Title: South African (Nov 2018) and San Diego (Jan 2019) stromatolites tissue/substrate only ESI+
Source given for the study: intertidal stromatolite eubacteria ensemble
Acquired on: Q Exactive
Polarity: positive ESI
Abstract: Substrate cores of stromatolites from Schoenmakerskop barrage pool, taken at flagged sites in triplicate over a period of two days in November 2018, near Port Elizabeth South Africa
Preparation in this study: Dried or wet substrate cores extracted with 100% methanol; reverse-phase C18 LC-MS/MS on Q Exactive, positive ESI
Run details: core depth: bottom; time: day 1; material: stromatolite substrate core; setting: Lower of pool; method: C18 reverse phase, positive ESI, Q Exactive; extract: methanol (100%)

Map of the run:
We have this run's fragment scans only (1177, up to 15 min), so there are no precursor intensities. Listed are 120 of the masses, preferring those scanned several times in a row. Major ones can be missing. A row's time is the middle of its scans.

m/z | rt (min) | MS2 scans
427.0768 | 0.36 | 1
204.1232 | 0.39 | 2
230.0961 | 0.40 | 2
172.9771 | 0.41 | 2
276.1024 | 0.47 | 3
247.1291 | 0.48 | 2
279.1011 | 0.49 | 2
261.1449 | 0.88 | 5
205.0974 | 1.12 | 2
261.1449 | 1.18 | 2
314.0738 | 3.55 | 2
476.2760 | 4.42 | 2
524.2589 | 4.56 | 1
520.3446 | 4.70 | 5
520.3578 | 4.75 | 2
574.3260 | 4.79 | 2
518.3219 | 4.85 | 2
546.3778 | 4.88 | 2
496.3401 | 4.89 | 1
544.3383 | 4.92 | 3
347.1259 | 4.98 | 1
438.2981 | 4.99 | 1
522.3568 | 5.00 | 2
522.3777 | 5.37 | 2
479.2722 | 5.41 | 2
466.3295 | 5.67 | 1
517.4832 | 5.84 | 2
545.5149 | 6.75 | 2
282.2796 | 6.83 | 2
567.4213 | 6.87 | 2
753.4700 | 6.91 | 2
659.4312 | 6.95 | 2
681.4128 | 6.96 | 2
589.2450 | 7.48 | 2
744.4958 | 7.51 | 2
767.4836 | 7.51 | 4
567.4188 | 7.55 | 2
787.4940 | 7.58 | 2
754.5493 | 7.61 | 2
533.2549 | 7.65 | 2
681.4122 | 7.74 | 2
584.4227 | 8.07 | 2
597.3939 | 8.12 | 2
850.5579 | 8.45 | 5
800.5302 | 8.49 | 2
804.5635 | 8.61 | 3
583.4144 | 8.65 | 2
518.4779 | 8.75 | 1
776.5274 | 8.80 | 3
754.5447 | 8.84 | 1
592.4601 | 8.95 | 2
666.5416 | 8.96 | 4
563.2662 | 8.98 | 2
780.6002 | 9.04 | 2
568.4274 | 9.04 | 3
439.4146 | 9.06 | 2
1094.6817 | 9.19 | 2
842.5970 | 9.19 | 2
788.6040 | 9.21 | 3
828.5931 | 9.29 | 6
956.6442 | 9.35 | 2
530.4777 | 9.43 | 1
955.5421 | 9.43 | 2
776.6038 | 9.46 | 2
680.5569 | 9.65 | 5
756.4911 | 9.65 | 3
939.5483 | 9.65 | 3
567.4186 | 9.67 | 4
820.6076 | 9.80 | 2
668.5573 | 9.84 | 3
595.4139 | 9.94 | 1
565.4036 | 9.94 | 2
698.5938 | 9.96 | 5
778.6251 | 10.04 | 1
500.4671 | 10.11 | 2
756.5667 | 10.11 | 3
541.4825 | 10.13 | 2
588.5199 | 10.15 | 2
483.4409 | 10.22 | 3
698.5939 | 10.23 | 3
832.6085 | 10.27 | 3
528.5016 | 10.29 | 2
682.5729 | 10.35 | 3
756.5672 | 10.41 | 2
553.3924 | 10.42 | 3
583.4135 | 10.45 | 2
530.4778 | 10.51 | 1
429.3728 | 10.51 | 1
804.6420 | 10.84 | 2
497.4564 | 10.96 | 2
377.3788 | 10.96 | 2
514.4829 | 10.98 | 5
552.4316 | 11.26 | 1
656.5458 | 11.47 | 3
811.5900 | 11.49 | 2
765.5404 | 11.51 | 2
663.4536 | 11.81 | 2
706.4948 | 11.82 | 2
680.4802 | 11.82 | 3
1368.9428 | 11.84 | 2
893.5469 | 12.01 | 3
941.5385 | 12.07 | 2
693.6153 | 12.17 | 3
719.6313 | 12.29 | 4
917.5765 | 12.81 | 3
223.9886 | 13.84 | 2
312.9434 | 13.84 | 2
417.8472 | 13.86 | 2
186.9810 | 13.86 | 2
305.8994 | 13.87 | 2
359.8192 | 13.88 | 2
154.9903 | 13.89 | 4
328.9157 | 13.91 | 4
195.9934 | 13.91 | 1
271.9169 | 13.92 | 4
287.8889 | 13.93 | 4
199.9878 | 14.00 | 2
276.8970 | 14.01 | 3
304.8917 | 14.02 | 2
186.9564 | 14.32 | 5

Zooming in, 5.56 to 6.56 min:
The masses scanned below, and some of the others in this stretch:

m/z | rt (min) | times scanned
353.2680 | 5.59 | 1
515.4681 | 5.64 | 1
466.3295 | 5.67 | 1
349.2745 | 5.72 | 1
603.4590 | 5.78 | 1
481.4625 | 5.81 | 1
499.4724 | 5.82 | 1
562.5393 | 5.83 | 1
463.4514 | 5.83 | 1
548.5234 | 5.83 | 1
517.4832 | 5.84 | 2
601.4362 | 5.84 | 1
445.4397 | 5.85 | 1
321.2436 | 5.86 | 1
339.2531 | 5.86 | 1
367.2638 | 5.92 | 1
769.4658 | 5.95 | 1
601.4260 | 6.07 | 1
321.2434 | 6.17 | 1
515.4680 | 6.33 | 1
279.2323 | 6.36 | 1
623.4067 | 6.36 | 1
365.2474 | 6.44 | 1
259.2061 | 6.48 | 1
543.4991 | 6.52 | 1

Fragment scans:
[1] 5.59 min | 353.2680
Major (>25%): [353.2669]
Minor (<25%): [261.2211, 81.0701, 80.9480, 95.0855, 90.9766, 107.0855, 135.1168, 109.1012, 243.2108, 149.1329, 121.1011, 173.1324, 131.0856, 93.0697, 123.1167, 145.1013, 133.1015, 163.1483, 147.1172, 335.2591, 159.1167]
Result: Likely the lipid MG 18:3 (C21H36O4, [M+H]+). Estimated probability 0.89.
Assigned peaks:
- 81.0701 = C6H9+
- 93.0697 = C7H9+
- 95.0855 = C7H11+
- 107.0855 = C8H11+
- 109.1012 = C8H13+
- 121.1011 = C9H13+
- 123.1167 = C9H15+
- 131.0856 = C10H11+
- 133.1015 = C10H13+
- 135.1168 = C10H15+
- 145.1013 = C11H13+
- 147.1172 = C11H15+
- 149.1329 = C11H17+
- 159.1167 = C12H15+
- 163.1483 = C12H19+ (C9H18O4 lost)
- 173.1324 = C13H17+
- 243.2108 = C18H27+
- 261.2211 = C18H29O+ (C3H8O3 lost)
- 335.2591 = C21H35O3+ (H2O lost)
- 353.2669 = C21H37O4+ precursor

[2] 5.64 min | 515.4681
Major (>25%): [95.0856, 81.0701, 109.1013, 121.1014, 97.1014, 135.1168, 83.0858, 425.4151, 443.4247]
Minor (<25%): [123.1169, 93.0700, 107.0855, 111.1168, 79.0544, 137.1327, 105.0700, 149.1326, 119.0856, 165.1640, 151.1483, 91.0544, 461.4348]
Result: Likely formula C31H62O5 ([M+H]+, ion C31H63O5+). Estimated probability 0.98.
Chance of each structure for C31H62O5 [M+H]+:
- 2-[2,2,3,3-tetrakis(2-hydroxyethyl)cyclohenicosyl]ethanol, OCCC1CCCCCCCCCCCCCCCCCCC(CCO)(CCO)C1(CCO)CCO (13%)
- [2,2,3,3-tetrakis(hydroxymethyl)cyclohexacosyl]methanol, OCC1CCCCCCCCCCCCCCCCCCCCCCCC(CO)(CO)C1(CO)CO (6%)
- something else (81%)
Assigned peaks:
- 79.0544 = C6H7+
- 81.0701 = C6H9+
- 83.0858 = C6H11+
- 91.0544 = C7H7+
- 93.0700 = C7H9+
- 95.0856 = C7H11+
- 97.1014 = C7H13+
- 105.0700 = C8H9+
- 107.0855 = C8H11+
- 109.1013 = C8H13+
- 111.1168 = C8H15+
- 119.0856 = C9H11+
- 121.1014 = C9H13+
- 123.1169 = C9H15+
- 135.1168 = C10H15+
- 137.1327 = C10H17+
- 149.1326 = C11H17+
- 151.1483 = C11H19+
- 165.1640 = C12H21+
- 425.4151 = C31H53+
- 443.4247 = C31H55O+
- 461.4348 = C31H57O2+ (3 H2O lost)

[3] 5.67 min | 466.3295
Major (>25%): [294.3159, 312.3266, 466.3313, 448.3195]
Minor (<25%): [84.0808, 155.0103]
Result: Likely formula C23H48NO6P ([M+H]+, ion C23H49NO6P+). Estimated probability 0.97. Likely class: Glycerophospholipids.
Assigned peaks:
- 84.0808 = C5H10N+
- 155.0103 = C3H8O5P+
- 294.3159 = C20H40N+ (C3H9O6P lost)
- 312.3266 = C20H42NO+ (C3H7O5P lost)
- 448.3195 = C23H47NO5P+ (H2O lost)
- 466.3313 = C23H49NO6P+ precursor

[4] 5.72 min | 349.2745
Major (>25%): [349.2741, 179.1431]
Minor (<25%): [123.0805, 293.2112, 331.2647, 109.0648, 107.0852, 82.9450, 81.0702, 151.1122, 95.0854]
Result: The ion is C22H37O3+. Estimated probability 1.00.
Assigned peaks:
- 81.0702 = C6H9+
- 95.0854 = C7H11+
- 107.0852 = C8H11+
- 109.0648 = C7H9O+
- 123.0805 = C8H11O+
- 151.1122 = C10H15O+ (C12H22O2 lost)
- 179.1431 = C12H19O+ (C10H18O2 lost)
- 293.2112 = C18H29O3+ (C4H8 lost)
- 331.2647 = C22H35O2+ (H2O lost)
- 349.2741 = C22H37O3+ precursor

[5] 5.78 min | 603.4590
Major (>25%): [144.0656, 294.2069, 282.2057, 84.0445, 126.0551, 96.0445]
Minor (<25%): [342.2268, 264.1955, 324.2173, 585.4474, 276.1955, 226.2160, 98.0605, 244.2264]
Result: Tentative composition C32H63N2O8+. Estimated probability 0.68.
Assigned peaks:
- 84.0445 = C4H6NO+
- 96.0445 = C5H6NO+
- 98.0605 = C5H8NO+
- 126.0551 = C6H8NO2+
- 144.0656 = C6H10NO3+
- 226.2160 = C14H28NO+
- 244.2264 = C14H30NO2+
- 264.1955 = C16H26NO2+
- 276.1955 = C17H26NO2+
- 282.2057 = C16H28NO3+
- 294.2069 = C17H28NO3+
- 324.2173 = C18H30NO4+
- 342.2268 = C18H32NO5+
- 585.4474 = C32H61N2O7+ (H2O lost)

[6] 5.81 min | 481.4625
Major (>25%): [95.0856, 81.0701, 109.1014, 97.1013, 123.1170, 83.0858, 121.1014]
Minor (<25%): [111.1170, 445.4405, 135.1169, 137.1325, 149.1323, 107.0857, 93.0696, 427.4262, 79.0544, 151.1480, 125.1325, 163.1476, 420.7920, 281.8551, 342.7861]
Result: The ion is C31H61O3+. Estimated probability 0.99.
Assigned peaks:
- 79.0544 = C6H7+
- 81.0701 = C6H9+
- 83.0858 = C6H11+
- 93.0696 = C7H9+
- 95.0856 = C7H11+
- 97.1013 = C7H13+
- 107.0857 = C8H11+
- 109.1014 = C8H13+
- 111.1170 = C8H15+
- 121.1014 = C9H13+
- 123.1170 = C9H15+
- 125.1325 = C9H17+
- 135.1169 = C10H15+
- 137.1325 = C10H17+
- 149.1323 = C11H17+
- 151.1480 = C11H19+
- 163.1476 = C12H19+
- 445.4405 = C31H57O+ (2 H2O lost)

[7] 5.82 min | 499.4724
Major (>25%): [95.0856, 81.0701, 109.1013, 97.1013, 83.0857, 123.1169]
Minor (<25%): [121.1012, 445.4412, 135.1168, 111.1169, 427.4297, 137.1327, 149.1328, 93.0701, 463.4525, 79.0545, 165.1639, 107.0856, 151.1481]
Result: The ion is C31H63O4+. Estimated probability 1.00.
Assigned peaks:
- 79.0545 = C6H7+
- 81.0701 = C6H9+
- 83.0857 = C6H11+
- 93.0701 = C7H9+
- 95.0856 = C7H11+
- 97.1013 = C7H13+
- 107.0856 = C8H11+
- 109.1013 = C8H13+
- 111.1169 = C8H15+
- 121.1012 = C9H13+
- 123.1169 = C9H15+
- 135.1168 = C10H15+
- 137.1327 = C10H17+
- 149.1328 = C11H17+
- 151.1481 = C11H19+
- 165.1639 = C12H21+
- 427.4297 = C31H55+
- 445.4412 = C31H57O+ (3 H2O lost)
- 463.4525 = C31H59O2+ (2 H2O lost)

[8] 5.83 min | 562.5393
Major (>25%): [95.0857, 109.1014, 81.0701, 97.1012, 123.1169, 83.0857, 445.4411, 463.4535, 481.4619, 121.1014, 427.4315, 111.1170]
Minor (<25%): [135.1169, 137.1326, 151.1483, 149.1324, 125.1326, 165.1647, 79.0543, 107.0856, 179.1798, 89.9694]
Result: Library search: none. No formula scored well. Fragments with one fitting formula: 165.1647 C12H21+, 151.1483 C11H19+, 149.1324 C11H17+, 137.1326 C10H17+, 135.1169 C10H15+, 125.1326 C9H17+, 123.1169 C9H15+, 121.1014 C9H13+, 111.1170 C8H15+, 109.1014 C8H13+, 107.0856 C8H11+, 97.1012 C7H13+, 95.0857 C7H11+, 83.0857 C6H11+, 81.0701 C6H9+, 79.0543 C6H7+.

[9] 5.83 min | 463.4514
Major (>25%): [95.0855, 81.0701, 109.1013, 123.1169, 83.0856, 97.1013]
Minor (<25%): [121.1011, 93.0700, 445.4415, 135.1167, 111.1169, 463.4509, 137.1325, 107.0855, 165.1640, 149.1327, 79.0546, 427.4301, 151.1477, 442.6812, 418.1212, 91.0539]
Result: The ion is C31H59O2+. Estimated probability 0.95.
Assigned peaks:
- 79.0546 = C6H7+
- 81.0701 = C6H9+
- 83.0856 = C6H11+
- 91.0539 = C7H7+
- 93.0700 = C7H9+
- 95.0855 = C7H11+
- 97.1013 = C7H13+
- 107.0855 = C8H11+
- 109.1013 = C8H13+
- 111.1169 = C8H15+
- 121.1011 = C9H13+
- 123.1169 = C9H15+
- 135.1167 = C10H15+
- 137.1325 = C10H17+
- 149.1327 = C11H17+
- 151.1477 = C11H19+
- 165.1640 = C12H21+
- 427.4301 = C31H55+ (2 H2O lost)
- 445.4415 = C31H57O+ (H2O lost)
- 463.4509 = C31H59O2+ precursor

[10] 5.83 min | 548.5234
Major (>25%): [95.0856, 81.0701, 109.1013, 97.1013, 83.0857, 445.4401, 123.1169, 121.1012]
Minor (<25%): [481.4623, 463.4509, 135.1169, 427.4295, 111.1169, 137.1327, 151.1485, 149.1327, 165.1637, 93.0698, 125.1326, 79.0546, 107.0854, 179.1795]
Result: Tentative composition C32H70NO5+. Estimated probability 0.50.
Assigned peaks:
- 79.0546 = C6H7+
- 81.0701 = C6H9+
- 83.0857 = C6H11+
- 93.0698 = C7H9+
- 95.0856 = C7H11+
- 97.1013 = C7H13+
- 107.0854 = C8H11+
- 109.1013 = C8H13+
- 111.1169 = C8H15+
- 121.1012 = C9H13+
- 123.1169 = C9H15+
- 125.1326 = C9H17+
- 135.1169 = C10H15+
- 137.1327 = C10H17+
- 149.1327 = C11H17+
- 151.1485 = C11H19+
- 165.1637 = C12H21+
- 179.1795 = C13H23+
- 445.4401 = C31H57O+
- 463.4509 = C31H59O2+
- 481.4623 = C31H61O3+

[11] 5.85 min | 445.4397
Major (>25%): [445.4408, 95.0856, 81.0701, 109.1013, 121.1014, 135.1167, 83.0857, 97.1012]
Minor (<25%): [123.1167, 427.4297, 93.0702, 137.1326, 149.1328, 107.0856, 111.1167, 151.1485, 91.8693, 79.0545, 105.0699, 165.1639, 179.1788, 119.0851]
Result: Tentative composition C31H57O+. Estimated probability 0.83.
Assigned peaks:
- 79.0545 = C6H7+
- 81.0701 = C6H9+
- 83.0857 = C6H11+
- 93.0702 = C7H9+
- 95.0856 = C7H11+
- 97.1012 = C7H13+
- 105.0699 = C8H9+
- 107.0856 = C8H11+
- 109.1013 = C8H13+
- 111.1167 = C8H15+
- 119.0851 = C9H11+
- 121.1014 = C9H13+
- 123.1167 = C9H15+
- 135.1167 = C10H15+
- 137.1326 = C10H17+
- 149.1328 = C11H17+
- 151.1485 = C11H19+
- 165.1639 = C12H21+
- 179.1788 = C13H23+
- 427.4297 = C31H55+ (H2O lost)
- 445.4408 = C31H57O+ precursor

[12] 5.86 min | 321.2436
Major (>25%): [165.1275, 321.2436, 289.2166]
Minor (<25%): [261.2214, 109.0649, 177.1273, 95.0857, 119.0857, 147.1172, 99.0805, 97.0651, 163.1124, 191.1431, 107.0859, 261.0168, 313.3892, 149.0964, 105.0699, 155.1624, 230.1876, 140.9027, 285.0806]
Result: The ion is C20H33O3+. Estimated probability 0.92.
Chance of each structure:
- methyl (E)-9-(3-methyl-5-pentylfuran-2-yl)non-8-enoate, CCCCCc1cc(C)c(C=CCCCCCCC(=O)OC)o1 as [M+H]+ (27%)
- methyl 9-hydroxy-9-(3-methyl-5-pentylfuran-2-yl)nonanoate, CCCCCc1cc(C)c(C(O)CCCCCCCC(=O)OC)o1 as [M+H-H2O]+ (6%)
- something else (67%)
Assigned peaks:
- 95.0857 = C7H11+
- 97.0651 = C6H9O+
- 99.0805 = C6H11O+
- 105.0699 = C8H9+
- 107.0859 = C8H11+
- 109.0649 = C7H9O+
- 119.0857 = C9H11+
- 147.1172 = C11H15+ (C9H18O3 lost)
- 149.0964 = C10H13O+ (C10H20O2 lost)
- 163.1124 = C11H15O+ (C9H18O2 lost)
- 165.1275 = C11H17O+ (C9H16O2 lost)
- 177.1273 = C12H17O+ (C8H16O2 lost)
- 191.1431 = C13H19O+ (C7H14O2 lost)
- 261.2214 = C18H29O+ (C2H4O2 lost)
- 289.2166 = C19H29O2+ (CH4O lost)
- 321.2436 = C20H33O3+ precursor

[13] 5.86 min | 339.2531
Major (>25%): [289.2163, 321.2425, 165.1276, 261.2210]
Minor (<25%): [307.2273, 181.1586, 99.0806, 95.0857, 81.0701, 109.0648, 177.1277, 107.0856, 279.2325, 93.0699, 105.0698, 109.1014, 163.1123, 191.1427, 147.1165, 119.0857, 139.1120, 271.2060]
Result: Likely formula C20H34O4 ([M+H]+, ion C20H35O4+). Estimated probability 0.99.
Assigned peaks:
- 81.0701 = C6H9+
- 93.0699 = C7H9+
- 95.0857 = C7H11+
- 99.0806 = C6H11O+
- 105.0698 = C8H9+
- 107.0856 = C8H11+
- 109.0648 = C7H9O+
- 109.1014 = C8H13+
- 119.0857 = C9H11+
- 139.1120 = C9H15O+
- 147.1165 = C11H15+ (C9H20O4 lost)
- 163.1123 = C11H15O+ (C9H20O3 lost)
- 165.1276 = C11H17O+ (C9H18O3 lost)
- 177.1277 = C12H17O+ (C8H18O3 lost)
- 181.1586 = C12H21O+ (C8H14O3 lost)
- 191.1427 = C13H19O+ (C7H16O3 lost)
- 261.2210 = C18H29O+ (C2H6O3 lost)
- 271.2060 = C19H27O+
- 279.2325 = C18H31O2+ (C2H4O2 lost)
- 289.2163 = C19H29O2+
- 307.2273 = C19H31O3+ (CH4O lost)
- 321.2425 = C20H33O3+ (H2O lost)

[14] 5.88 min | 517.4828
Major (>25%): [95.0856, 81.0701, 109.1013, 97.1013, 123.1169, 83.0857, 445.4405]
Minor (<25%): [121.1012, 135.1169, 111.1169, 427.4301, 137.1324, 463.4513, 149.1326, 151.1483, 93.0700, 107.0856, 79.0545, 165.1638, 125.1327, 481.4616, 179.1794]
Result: Likely formula C31H64O5 ([M+H]+, ion C31H65O5+). Estimated probability 0.97. Likely class: Fatty Acyls.
Assigned peaks:
- 79.0545 = C6H7+
- 81.0701 = C6H9+
- 83.0857 = C6H11+
- 93.0700 = C7H9+
- 95.0856 = C7H11+
- 97.1013 = C7H13+
- 107.0856 = C8H11+
- 109.1013 = C8H13+
- 111.1169 = C8H15+
- 121.1012 = C9H13+
- 123.1169 = C9H15+
- 125.1327 = C9H17+
- 135.1169 = C10H15+
- 137.1324 = C10H17+
- 149.1326 = C11H17+
- 151.1483 = C11H19+
- 165.1638 = C12H21+
- 179.1794 = C13H23+
- 427.4301 = C31H55+
- 445.4405 = C31H57O+
- 463.4513 = C31H59O2+ (3 H2O lost)
- 481.4616 = C31H61O3+ (2 H2O lost)

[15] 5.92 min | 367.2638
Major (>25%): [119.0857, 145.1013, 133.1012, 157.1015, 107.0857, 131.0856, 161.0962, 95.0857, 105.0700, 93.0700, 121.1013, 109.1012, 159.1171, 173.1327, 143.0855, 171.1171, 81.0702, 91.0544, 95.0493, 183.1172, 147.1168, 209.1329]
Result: The ion is C25H35O2+. Estimated probability 0.99. Likely class: Prenol lipids.
Chance of each structure:
- CC(C=O)=CC=CC=C(C)C=CC=C(C)C=CC1C(C)=CC(O)CC1(C)C as [M+H]+ (19%)
- CC(C=O)=CC=CC=C(C)C=CC=C(C)C=CC1(O)C(C)(C)CCCC1(C)O as [M+H-H2O]+ (8%)
- something else (73%)
Assigned peaks:
- 81.0702 = C6H9+
- 91.0544 = C7H7+
- 93.0700 = C7H9+
- 95.0493 = C6H7O+
- 95.0857 = C7H11+
- 105.0700 = C8H9+
- 107.0857 = C8H11+
- 109.1012 = C8H13+
- 119.0857 = C9H11+
- 121.1013 = C9H13+
- 131.0856 = C10H11+
- 133.1012 = C10H13+
- 143.0855 = C11H11+
- 145.1013 = C11H13+
- 147.1168 = C11H15+
- 157.1015 = C12H13+
- 159.1171 = C12H15+
- 161.0962 = C11H13O+
- 171.1171 = C13H15+ (C12H20O2 lost)
- 173.1327 = C13H17+ (C12H18O2 lost)
- 183.1172 = C14H15+ (C11H20O2 lost)
- 209.1329 = C16H17+ (C9H18O2 lost)

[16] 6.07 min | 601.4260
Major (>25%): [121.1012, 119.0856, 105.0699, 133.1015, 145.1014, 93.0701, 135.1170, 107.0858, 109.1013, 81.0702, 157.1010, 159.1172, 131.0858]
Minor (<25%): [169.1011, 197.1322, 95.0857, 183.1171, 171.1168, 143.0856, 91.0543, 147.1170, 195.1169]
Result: The ion is C40H57O4+. Estimated probability 1.00. Likely class: Prenol lipids.
Assigned peaks:
- 81.0702 = C6H9+
- 91.0543 = C7H7+
- 93.0701 = C7H9+
- 95.0857 = C7H11+
- 105.0699 = C8H9+
- 107.0858 = C8H11+
- 109.1013 = C8H13+
- 119.0856 = C9H11+
- 121.1012 = C9H13+
- 131.0858 = C10H11+
- 133.1015 = C10H13+
- 135.1170 = C10H15+
- 143.0856 = C11H11+
- 145.1014 = C11H13+
- 147.1170 = C11H15+
- 157.1010 = C12H13+
- 159.1172 = C12H15+
- 169.1011 = C13H13+
- 171.1168 = C13H15+
- 183.1171 = C14H15+
- 195.1169 = C15H15+
- 197.1322 = C15H17+

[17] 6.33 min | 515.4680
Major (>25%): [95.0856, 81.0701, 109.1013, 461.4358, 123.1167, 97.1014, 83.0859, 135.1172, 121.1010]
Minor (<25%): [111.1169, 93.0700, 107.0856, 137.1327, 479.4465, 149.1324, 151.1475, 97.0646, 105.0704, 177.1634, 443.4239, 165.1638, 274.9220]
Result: Likely formula C31H62O5 ([M+H]+, ion C31H63O5+). Estimated probability 0.96.
Chance of each structure for C31H62O5 [M+H]+:
- 2-[2,2,3,3-tetrakis(2-hydroxyethyl)cyclohenicosyl]ethanol, OCCC1CCCCCCCCCCCCCCCCCCC(CCO)(CCO)C1(CCO)CCO (12%)
- [2,2,3,3-tetrakis(hydroxymethyl)cyclohexacosyl]methanol, OCC1CCCCCCCCCCCCCCCCCCCCCCCC(CO)(CO)C1(CO)CO (6%)
- something else (82%)
Assigned peaks:
- 81.0701 = C6H9+
- 83.0859 = C6H11+
- 93.0700 = C7H9+
- 95.0856 = C7H11+
- 97.0646 = C6H9O+
- 97.1014 = C7H13+
- 105.0704 = C8H9+
- 107.0856 = C8H11+
- 109.1013 = C8H13+
- 111.1169 = C8H15+
- 121.1010 = C9H13+
- 123.1167 = C9H15+
- 135.1172 = C10H15+
- 137.1327 = C10H17+
- 149.1324 = C11H17+
- 151.1475 = C11H19+
- 165.1638 = C12H21+
- 177.1634 = C13H21+
- 443.4239 = C31H55O+
- 461.4358 = C31H57O2+ (3 H2O lost)
- 479.4465 = C31H59O3+ (2 H2O lost)

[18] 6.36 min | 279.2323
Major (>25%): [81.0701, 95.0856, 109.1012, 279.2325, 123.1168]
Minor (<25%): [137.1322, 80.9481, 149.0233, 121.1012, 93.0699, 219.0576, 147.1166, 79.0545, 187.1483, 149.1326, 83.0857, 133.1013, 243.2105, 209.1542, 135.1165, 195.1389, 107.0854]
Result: Tentative: FA 18:3 (C18H30O2, [M+H]+). Belongs to fatty acid.
Assigned peaks:
- 79.0545 = C6H7+
- 81.0701 = C6H9+ (C12H22O2 lost)
- 83.0857 = C6H11+ (C12H20O2 lost)
- 93.0699 = C7H9+ (C11H22O2 lost)
- 95.0856 = C7H11+ (C11H20O2 lost)
- 107.0854 = C8H11+ (C10H20O2 lost)
- 109.1012 = C8H13+ (C10H18O2 lost)
- 121.1012 = C9H13+ (C9H18O2 lost)
- 123.1168 = C9H15+ (C9H16O2 lost)
- 133.1013 = C10H13+ (C8H18O2 lost)
- 135.1165 = C10H15+ (C8H16O2 lost)
- 137.1322 = C10H17+ (C8H14O2 lost)
- 147.1166 = C11H15+ (C7H16O2 lost)
- 149.1326 = C11H17+ (C7H14O2 lost)
- 195.1389 = C12H19O2+ (C6H12 lost)
- 209.1542 = C13H21O2+ (C5H10 lost)
- 243.2105 = C18H27+ (2 H2O lost)
- 279.2325 = C18H31O2+ precursor

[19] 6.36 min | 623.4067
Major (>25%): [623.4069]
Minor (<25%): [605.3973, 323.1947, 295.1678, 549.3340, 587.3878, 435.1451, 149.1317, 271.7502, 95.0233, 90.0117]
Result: The ion is C40H56NaO4+. Estimated probability 0.94.
Assigned peaks:
- 149.1317 = C11H17+
- 295.1678 = C18H24NaO2+
- 549.3340 = C36H46NaO3+ (C4H10O lost)
- 605.3973 = C40H54NaO3+ (H2O lost)
- 623.4069 = C40H56NaO4+ precursor

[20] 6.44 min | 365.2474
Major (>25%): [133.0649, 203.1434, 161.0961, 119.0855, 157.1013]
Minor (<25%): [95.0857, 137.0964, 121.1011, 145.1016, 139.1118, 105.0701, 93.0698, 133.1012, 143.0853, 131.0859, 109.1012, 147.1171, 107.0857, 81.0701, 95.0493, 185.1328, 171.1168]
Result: Likely formula C25H32O2 ([M+H]+, ion C25H33O2+). Estimated probability 0.99. Likely class: Prenol lipids.
Chance of each structure for C25H32O2 [M+H]+:
- CC(C=O)=CC=CC=C(C)C=CC=C(C)C=CC1=C(C)C(=O)CCC1(C)C (in silico) (9%)
- CC(C=CC1=C(O)CCCC1(C)C)=CC=CC(C)=Cc1ccc(O)c(C)c1 (4%)
- something else (87%)
Assigned peaks:
- 81.0701 = C6H9+
- 93.0698 = C7H9+
- 95.0493 = C6H7O+
- 95.0857 = C7H11+
- 105.0701 = C8H9+
- 107.0857 = C8H11+
- 109.1012 = C8H13+
- 119.0855 = C9H11+
- 121.1011 = C9H13+
- 131.0859 = C10H11+
- 133.0649 = C9H9O+
- 133.1012 = C10H13+
- 137.0964 = C9H13O+
- 139.1118 = C9H15O+
- 143.0853 = C11H11+
- 145.1016 = C11H13+
- 147.1171 = C11H15+
- 157.1013 = C12H13+
- 161.0961 = C11H13O+
- 171.1168 = C13H15+ (C12H18O2 lost)
- 185.1328 = C14H17+ (C11H16O2 lost)
- 203.1434 = C14H19O+ (C11H14O lost)

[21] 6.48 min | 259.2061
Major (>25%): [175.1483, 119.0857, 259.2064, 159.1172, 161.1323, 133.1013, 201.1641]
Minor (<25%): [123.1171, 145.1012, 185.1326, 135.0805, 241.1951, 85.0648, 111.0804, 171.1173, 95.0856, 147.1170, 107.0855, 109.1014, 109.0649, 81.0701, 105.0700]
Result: The ion is C18H27O+. Estimated probability 1.00. Likely class: Prenol lipids.
Assigned peaks:
- 81.0701 = C6H9+ (C12H18O lost)
- 85.0648 = C5H9O+ (C13H18 lost)
- 95.0856 = C7H11+ (C11H16O lost)
- 105.0700 = C8H9+ (C10H18O lost)
- 107.0855 = C8H11+ (C10H16O lost)
- 109.0649 = C7H9O+ (C11H18 lost)
- 109.1014 = C8H13+ (C10H14O lost)
- 111.0804 = C7H11O+ (C11H16 lost)
- 119.0857 = C9H11+ (C9H16O lost)
- 123.1171 = C9H15+ (C9H12O lost)
- 133.1013 = C10H13+ (C8H14O lost)
- 135.0805 = C9H11O+ (C9H16 lost)
- 145.1012 = C11H13+ (C7H14O lost)
- 147.1170 = C11H15+ (C7H12O lost)
- 159.1172 = C12H15+ (C6H12O lost)
- 161.1323 = C12H17+ (C6H10O lost)
- 171.1173 = C13H15+ (C5H12O lost)
- 175.1483 = C13H19+ (C5H8O lost)
- 185.1326 = C14H17+ (C4H10O lost)
- 201.1641 = C15H21+ (C3H6O lost)
- 241.1951 = C18H25+ (H2O lost)
- 259.2064 = C18H27O+ precursor

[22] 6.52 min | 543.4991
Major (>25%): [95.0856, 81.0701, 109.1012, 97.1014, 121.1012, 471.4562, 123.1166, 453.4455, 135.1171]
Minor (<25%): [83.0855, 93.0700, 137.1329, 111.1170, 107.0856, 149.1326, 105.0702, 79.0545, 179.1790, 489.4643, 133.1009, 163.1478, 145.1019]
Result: Likely formula C33H66O5 ([M+H]+, ion C33H67O5+). Estimated probability 0.99.
Chance of each structure for C33H66O5 [M+H]+:
- 2-[2,2,3,3-tetrakis(2-hydroxyethyl)cyclotricosyl]ethanol, OCCC1CCCCCCCCCCCCCCCCCCCCC(CCO)(CCO)C1(CCO)CCO (20%)
- cyclotritriacontane-1,1,2,2,3-pentol, OC1CCCCCCCCCCCCCCCCCCCCCCCCCCCCCCC(O)(O)C1(O)O (10%)
- [2,2,3,3-tetrakis(hydroxymethyl)cyclooctacosyl]methanol, OCC1CCCCCCCCCCCCCCCCCCCCCCCCCC(CO)(CO)C1(CO)CO (7%)
- something else (63%)
Assigned peaks:
- 79.0545 = C6H7+
- 81.0701 = C6H9+
- 83.0855 = C6H11+
- 93.0700 = C7H9+
- 95.0856 = C7H11+
- 97.1014 = C7H13+
- 105.0702 = C8H9+
- 107.0856 = C8H11+
- 109.1012 = C8H13+
- 111.1170 = C8H15+
- 121.1012 = C9H13+
- 123.1166 = C9H15+
- 133.1009 = C10H13+
- 135.1171 = C10H15+
- 137.1329 = C10H17+
- 145.1019 = C11H13+
- 149.1326 = C11H17+
- 163.1478 = C12H19+
- 179.1790 = C13H23+
- 453.4455 = C33H57+
- 471.4562 = C33H59O+
- 489.4643 = C33H61O2+ (3 H2O lost)

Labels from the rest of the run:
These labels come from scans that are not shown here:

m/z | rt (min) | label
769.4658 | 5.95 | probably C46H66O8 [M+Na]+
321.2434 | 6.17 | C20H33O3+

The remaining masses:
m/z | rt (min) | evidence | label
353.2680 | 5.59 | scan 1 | likely MG 18:3, C21H36O4 [M+H]+
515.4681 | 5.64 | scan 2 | probably C31H62O5 [M+H]+
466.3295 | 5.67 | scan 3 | probably C23H48NO6P [M+H]+
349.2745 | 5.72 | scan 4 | C22H37O3+
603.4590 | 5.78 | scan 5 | tentatively C32H63N2O8+
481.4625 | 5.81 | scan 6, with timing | probably [M+H-2H2O]+ of the molecule that gives 517.4832 (C31H64O5)
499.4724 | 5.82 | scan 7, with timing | probably [M+H-H2O]+ of the molecule that gives 517.4832 (C31H64O5)
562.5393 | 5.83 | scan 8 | unknown
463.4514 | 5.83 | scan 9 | C31H59O2+
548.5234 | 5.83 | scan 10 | tentatively C32H70NO5+
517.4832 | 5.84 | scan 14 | probably C31H64O5 [M+H]+
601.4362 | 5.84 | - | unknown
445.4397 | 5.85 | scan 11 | tentatively C31H57O+
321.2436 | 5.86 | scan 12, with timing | probably [M+H-H2O]+ of the molecule that gives 339.2531 (C20H34O4)
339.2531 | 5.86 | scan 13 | probably C20H34O4 [M+H]+
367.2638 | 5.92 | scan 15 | C25H35O2+
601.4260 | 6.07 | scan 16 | C40H57O4+
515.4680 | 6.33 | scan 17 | probably C31H62O5 [M+H]+
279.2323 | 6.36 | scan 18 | tentatively FA 18:3 or an isomer, C18H30O2 [M+H]+
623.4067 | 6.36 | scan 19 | C40H56NaO4+
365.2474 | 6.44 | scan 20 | probably C25H32O2 [M+H]+
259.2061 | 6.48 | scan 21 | C18H27O+
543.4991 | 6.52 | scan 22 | probably C33H66O5 [M+H]+

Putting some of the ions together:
- At 5.84 min, 3 masses probably come from one molecule, C31H64O5: 517.4832 [M+H]+, 499.4724 [M+H-H2O]+ and 481.4625 [M+H-2H2O]+.
- At 5.86 min, 2 masses probably come from one molecule, C20H34O4: 339.2531 [M+H]+ and 321.2436 [M+H-H2O]+.